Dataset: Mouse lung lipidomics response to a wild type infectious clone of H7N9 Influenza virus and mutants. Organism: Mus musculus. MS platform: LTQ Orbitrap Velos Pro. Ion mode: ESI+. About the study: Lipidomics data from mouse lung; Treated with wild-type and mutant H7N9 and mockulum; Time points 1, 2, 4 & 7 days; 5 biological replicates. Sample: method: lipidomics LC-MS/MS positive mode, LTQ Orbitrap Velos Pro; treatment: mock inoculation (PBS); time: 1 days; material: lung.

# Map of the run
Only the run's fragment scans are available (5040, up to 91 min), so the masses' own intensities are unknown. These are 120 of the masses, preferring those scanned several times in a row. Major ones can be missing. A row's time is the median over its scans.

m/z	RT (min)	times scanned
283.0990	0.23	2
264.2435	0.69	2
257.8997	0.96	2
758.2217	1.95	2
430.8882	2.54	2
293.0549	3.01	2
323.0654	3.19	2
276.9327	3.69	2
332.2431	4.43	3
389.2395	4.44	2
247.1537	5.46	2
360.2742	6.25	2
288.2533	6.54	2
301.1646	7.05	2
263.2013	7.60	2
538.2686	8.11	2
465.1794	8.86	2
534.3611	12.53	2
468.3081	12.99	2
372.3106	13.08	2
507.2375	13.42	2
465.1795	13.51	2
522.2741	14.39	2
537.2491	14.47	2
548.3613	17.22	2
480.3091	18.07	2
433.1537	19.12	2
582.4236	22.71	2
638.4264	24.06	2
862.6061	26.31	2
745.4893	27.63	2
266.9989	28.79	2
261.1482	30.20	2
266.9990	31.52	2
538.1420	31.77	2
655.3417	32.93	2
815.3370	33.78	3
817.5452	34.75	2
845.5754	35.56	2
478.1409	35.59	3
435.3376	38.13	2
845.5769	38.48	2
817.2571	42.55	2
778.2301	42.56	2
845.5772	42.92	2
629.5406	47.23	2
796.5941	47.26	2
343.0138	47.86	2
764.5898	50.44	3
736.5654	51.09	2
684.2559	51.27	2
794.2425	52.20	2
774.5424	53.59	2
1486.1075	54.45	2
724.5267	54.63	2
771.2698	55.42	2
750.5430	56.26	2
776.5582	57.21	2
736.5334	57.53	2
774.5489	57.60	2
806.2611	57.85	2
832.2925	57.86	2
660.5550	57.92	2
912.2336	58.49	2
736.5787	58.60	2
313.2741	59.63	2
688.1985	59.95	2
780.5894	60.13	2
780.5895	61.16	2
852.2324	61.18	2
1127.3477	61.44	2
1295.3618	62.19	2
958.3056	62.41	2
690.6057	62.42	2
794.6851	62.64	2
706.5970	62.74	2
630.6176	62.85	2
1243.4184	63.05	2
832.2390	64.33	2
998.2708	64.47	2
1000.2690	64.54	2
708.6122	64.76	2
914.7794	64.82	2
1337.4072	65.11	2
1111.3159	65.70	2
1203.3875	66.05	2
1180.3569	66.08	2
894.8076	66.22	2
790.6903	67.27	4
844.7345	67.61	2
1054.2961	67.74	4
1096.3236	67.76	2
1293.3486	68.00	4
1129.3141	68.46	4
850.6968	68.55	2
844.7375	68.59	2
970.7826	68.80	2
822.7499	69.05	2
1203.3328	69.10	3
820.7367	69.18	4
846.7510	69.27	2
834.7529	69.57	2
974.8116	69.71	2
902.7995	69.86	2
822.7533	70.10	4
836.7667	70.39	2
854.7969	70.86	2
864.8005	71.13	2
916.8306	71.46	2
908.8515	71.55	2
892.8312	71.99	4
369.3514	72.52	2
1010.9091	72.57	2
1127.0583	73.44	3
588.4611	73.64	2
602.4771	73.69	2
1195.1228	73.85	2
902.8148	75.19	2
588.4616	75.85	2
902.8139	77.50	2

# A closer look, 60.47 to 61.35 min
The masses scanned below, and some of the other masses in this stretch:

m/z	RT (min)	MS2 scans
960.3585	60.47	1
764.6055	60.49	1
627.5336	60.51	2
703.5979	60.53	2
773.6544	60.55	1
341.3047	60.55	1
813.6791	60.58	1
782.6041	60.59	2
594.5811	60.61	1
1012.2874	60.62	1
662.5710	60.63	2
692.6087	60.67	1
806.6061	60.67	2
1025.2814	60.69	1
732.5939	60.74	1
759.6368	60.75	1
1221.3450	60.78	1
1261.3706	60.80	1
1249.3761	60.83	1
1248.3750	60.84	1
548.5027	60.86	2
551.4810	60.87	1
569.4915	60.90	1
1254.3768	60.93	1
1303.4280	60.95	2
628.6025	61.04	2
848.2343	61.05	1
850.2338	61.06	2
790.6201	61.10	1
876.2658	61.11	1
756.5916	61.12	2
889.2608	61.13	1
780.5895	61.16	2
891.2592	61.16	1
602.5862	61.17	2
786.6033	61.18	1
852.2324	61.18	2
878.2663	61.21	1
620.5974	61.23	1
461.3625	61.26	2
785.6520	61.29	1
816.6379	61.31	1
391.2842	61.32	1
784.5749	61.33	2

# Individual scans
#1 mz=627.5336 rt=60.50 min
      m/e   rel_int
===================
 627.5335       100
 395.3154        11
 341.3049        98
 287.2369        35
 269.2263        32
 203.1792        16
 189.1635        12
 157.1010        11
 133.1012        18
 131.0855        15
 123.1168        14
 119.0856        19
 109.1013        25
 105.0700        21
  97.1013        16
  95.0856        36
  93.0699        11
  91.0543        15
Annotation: Likely formula C41H72O5 ([M+H-H2O]+, ion C41H71O4+). Class: Glycerolipids.
Fragment ions:
627.5335 C41H71O4+ precursor
395.3154 C24H43O4+
341.3049 C21H41O3+
287.2369 C20H31O+
269.2263 C20H29+
203.1792 C15H23+
189.1635 C14H21+
157.1010 C12H13+
133.1012 C10H13+
131.0855 C10H11+
123.1168 C9H15+
119.0856 C9H11+
109.1013 C8H13+
105.0700 C8H9+
97.1013 C7H13+
95.0856 C7H11+
93.0699 C7H9+
91.0543 C7H7+

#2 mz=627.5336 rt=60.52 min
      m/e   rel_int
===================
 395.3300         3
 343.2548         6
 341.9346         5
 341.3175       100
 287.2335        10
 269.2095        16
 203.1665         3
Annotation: Best ion formula, uncertain: C41H71O4+. A better scan would help confirm this.

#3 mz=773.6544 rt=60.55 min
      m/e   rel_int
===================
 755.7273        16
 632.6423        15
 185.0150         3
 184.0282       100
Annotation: A weak lead: PE-Cer 42:1;O2, C44H89N2O6P, [M+H]+. A better scan would help confirm this.
Fragment ions:
184.0282 C8H9O3P+•

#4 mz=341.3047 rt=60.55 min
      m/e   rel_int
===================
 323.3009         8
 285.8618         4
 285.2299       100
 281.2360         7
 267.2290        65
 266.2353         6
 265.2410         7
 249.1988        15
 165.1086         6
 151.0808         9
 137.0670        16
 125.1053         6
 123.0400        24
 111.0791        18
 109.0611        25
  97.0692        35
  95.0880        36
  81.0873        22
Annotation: Best ion formula, uncertain: C21H41O3+. A better scan would help confirm this. Much of the strong signal is not assigned to this ion.

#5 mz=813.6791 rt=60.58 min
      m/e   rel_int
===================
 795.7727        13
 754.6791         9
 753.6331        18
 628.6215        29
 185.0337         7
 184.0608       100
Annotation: Best ion formula, uncertain: C47H94N2O6P+.

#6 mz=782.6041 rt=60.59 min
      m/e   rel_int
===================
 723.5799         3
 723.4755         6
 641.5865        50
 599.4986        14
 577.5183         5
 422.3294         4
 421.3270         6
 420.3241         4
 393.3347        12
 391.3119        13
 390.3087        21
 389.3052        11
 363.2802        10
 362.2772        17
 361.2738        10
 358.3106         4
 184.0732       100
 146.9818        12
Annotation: Best ion formula, uncertain: C45H85NO7P+. Class: Glycerophospholipids.
Fragment ions:
641.5865 C43H77O3+
577.5183 C37H69O4+
393.3347 C25H45O3+
389.3052 C25H41O3+
361.2738 C23H37O3+
184.0732 C5H15NO4P+

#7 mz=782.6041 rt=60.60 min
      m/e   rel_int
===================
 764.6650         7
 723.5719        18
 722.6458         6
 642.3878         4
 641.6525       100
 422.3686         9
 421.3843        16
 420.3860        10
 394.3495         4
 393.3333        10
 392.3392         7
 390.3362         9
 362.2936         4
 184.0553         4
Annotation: Best ion formula, uncertain: C45H85NO7P+.

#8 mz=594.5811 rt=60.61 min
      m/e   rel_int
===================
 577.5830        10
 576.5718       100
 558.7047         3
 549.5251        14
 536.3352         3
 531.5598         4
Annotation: A weak lead: Cer 38:1;O2, C38H75NO3, [M+H]+.
Fragment ions:
576.5718 C38H74NO2+ (H2O lost)
549.5251 C36H69O3+ (C2H7N lost)

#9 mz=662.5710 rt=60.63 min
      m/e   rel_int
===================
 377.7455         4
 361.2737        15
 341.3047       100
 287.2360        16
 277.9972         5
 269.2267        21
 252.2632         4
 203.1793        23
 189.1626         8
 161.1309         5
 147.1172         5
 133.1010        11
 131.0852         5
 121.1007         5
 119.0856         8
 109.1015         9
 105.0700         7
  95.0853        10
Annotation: C41H72O5, [M+NH4]+: DG 18:0_20:4 or an isomer (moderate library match). Belongs to diacylglycerol.
Fragment ions:
361.2737 C23H37O3+
341.3047 C21H41O3+
287.2360 C20H31O+
269.2267 C20H29+
203.1793 C15H23+
147.1172 C11H15+
133.1010 C10H13+
131.0852 C10H11+
121.1007 C9H13+
119.0856 C9H11+
109.1015 C8H13+
105.0700 C8H9+
95.0853 C7H11+

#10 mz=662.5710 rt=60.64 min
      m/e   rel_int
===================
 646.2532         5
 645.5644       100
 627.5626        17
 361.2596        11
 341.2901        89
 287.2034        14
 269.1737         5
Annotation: The ion is C41H76NO5+. A better scan would help confirm this.

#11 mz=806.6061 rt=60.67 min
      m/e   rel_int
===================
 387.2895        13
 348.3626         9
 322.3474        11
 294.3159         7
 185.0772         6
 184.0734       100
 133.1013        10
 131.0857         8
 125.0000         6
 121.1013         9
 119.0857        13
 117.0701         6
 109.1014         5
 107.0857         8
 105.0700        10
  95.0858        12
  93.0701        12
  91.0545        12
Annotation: Best ion formula, uncertain: C47H85NO7P+.
Fragment ions:
387.2895 C25H39O3+
348.3626 C24H46N+
322.3474 C22H44N+
294.3159 C20H40N+
184.0734 C5H15NO4P+
133.1013 C10H13+
131.0857 C10H11+
125.0000 C2H6O4P+
121.1013 C9H13+
119.0857 C9H11+
117.0701 C9H9+
109.1014 C8H13+
107.0857 C8H11+
105.0700 C8H9+
95.0858 C7H11+
93.0701 C7H9+
91.0545 C7H7+

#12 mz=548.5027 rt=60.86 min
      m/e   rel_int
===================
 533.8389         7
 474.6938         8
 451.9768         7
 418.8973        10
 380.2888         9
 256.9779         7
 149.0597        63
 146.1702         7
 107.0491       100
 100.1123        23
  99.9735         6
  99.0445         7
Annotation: The ion is C35H66NO3+.
Fragment ions:
149.0597 C9H9O2+
107.0491 C7H7O+
99.0445 C5H7O2+

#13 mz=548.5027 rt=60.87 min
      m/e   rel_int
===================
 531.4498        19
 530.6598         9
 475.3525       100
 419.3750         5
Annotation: The ion is C35H66NO3+. A better scan would help confirm this. Much of the strong signal is not assigned to this ion.

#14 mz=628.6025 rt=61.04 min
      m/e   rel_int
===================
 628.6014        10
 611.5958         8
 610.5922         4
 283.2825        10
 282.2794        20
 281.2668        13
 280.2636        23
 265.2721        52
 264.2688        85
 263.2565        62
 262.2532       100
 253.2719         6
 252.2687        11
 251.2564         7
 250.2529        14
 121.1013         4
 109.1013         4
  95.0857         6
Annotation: Fragments are those of a ceramide. Mass fits Cer 42:3;O2, C42H79NO3, as [M+H-H2O]+. Only the total of carbons and double bonds is known.
Fragment ions:
628.6014 C42H78NO2+ precursor
282.2794 C18H36NO+
280.2636 C18H34NO+
264.2688 C18H34N+
262.2532 C18H32N+
252.2687 C17H34N+
250.2529 C17H32N+
109.1013 C8H13+
95.0857 C7H11+

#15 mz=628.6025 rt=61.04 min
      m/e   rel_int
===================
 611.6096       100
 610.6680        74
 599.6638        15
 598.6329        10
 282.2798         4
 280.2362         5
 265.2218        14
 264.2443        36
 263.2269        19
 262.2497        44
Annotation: The ion is C42H78NO2+. A better scan would help confirm this. Much of the strong signal is not assigned to this ion.

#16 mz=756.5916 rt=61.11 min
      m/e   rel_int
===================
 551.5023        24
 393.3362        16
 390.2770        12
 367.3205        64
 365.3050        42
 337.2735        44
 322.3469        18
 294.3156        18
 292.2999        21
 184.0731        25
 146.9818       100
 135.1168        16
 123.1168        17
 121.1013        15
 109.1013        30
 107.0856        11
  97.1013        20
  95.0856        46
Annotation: Best ion formula, uncertain: C43H83NO7P+.
Fragment ions:
551.5023 C35H67O4+
393.3362 C25H45O3+
390.2770 C20H41NO4P+
367.3205 C23H43O3+
365.3050 C23H41O3+
337.2735 C21H37O3+
322.3469 C22H44N+
294.3156 C20H40N+
292.2999 C20H38N+
184.0731 C5H15NO4P+
135.1168 C10H15+
123.1168 C9H15+
121.1013 C9H13+
109.1013 C8H13+
107.0856 C8H11+
97.1013 C7H13+
95.0856 C7H11+

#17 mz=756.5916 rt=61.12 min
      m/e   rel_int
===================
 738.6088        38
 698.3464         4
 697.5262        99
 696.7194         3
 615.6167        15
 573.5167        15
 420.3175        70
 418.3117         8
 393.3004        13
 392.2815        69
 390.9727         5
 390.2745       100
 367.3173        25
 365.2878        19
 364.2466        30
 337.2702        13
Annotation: Best ion formula, uncertain: C43H83NO7P+. A better scan would help confirm this.

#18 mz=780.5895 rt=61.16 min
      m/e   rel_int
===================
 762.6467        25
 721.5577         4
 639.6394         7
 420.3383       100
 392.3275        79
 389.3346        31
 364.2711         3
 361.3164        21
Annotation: Best ion formula, uncertain: C45H83NO7P+. A better scan would help confirm this.
Fragment ions:
392.3275 C21H47NO3P+

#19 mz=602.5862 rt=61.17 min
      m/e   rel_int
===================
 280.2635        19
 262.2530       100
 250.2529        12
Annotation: The ion is C40H76NO2+. Class: Fatty Acyls.
Fragment ions:
280.2635 C18H34NO+
262.2530 C18H32N+
250.2529 C17H32N+

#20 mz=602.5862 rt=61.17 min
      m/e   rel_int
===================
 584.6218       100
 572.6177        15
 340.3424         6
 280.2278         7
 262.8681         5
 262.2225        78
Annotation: The ion is C40H76NO2+. A better scan would help confirm this. Much of the strong signal is not assigned to this ion.

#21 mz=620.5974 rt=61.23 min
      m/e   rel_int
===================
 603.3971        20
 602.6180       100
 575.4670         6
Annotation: Likely inorganic or metal-containing ion.

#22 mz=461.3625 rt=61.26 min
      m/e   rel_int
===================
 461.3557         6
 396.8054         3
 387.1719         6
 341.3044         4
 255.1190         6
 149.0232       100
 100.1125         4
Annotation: Likely formula C29H48O4 ([M+H]+, ion C29H49O4+). Class: Benzene and substituted derivatives.
Fragment ions:
341.3044 C21H41O3+
149.0232 C8H5O3+
Possible structures for C29H48O4 [M+H]+ (probability):
1-O-decyl 2-O-undecyl benzene-1,2-dicarboxylate, CCCCCCCCCCCOC(=O)c1ccccc1C(=O)OCCCCCCCCCC 16%
2-henicosoxycarbonylbenzoic acid, CCCCCCCCCCCCCCCCCCCCCOC(=O)c1ccccc1C(=O)O 10%
2-O-heptan-2-yl 1-O-tetradecyl benzene-1,2-dicarboxylate, CCCCCCCCCCCCCCOC(=O)c1ccccc1C(=O)OC(C)CCCCC 3%
not listed 71%

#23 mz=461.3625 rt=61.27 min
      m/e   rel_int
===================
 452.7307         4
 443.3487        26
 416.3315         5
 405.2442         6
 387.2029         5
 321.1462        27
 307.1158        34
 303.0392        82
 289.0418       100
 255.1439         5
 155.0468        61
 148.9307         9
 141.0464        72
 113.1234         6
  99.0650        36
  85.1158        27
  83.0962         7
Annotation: The ion is C29H49O4+. A better scan would help confirm this. Much of the strong signal is not assigned to this ion.

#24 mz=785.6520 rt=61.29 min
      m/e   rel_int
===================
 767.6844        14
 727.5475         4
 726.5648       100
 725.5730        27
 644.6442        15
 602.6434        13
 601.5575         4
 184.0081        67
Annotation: Best ion formula, uncertain: C45H90N2O6P+.

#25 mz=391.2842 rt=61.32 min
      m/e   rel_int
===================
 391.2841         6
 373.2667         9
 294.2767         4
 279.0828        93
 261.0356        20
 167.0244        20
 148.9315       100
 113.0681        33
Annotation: Best ion formula, uncertain: C24H39O4+. A better scan would help confirm this. Much of the strong signal is not assigned to this ion.

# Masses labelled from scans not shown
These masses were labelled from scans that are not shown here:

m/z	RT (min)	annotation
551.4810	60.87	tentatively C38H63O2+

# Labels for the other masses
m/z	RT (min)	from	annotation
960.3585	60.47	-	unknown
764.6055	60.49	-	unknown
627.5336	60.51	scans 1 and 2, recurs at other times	probably C41H72O5 [M+H-H2O]+ (perhaps background, or a peak's tail)
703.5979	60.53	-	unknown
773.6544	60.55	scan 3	tentatively PE-Cer 42:1;O2, C44H89N2O6P [M+H]+
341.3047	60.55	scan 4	tentatively C21H41O3+ (the spectrum may be mixed)
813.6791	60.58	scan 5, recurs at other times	tentatively C47H94N2O6P+ (perhaps background, or a peak's tail)
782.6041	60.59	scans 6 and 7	tentatively C45H85NO7P+
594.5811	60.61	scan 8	tentatively Cer 38:1;O2, C38H75NO3 [M+H]+
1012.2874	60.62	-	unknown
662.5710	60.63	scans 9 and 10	tentatively DG 18:0_20:4 or an isomer, C41H72O5 [M+NH4]+
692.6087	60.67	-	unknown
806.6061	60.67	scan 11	tentatively C47H85NO7P+
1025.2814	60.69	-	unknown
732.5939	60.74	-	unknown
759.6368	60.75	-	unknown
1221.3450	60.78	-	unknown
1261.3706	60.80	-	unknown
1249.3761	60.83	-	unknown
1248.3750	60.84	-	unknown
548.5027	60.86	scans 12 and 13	C35H66NO3+
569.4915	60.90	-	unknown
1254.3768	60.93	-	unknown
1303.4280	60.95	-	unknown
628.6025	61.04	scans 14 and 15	Cer 42:3;O2, C42H79NO3 [M+H-H2O]+
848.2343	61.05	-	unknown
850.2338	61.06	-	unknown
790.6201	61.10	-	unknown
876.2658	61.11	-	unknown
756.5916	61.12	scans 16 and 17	tentatively C43H83NO7P+
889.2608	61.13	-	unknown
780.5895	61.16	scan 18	tentatively C45H83NO7P+
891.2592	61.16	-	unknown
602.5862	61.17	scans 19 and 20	C40H76NO2+
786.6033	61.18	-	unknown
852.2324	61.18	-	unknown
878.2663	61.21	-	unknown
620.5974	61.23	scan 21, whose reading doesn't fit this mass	unknown
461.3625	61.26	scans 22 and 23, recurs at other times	probably C29H48O4 [M+H]+ (perhaps background, or a peak's tail)
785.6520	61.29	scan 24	tentatively C45H90N2O6P+
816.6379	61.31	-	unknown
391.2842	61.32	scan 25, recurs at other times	tentatively C24H39O4+ (the spectrum may be mixed) (perhaps background, or a peak's tail)
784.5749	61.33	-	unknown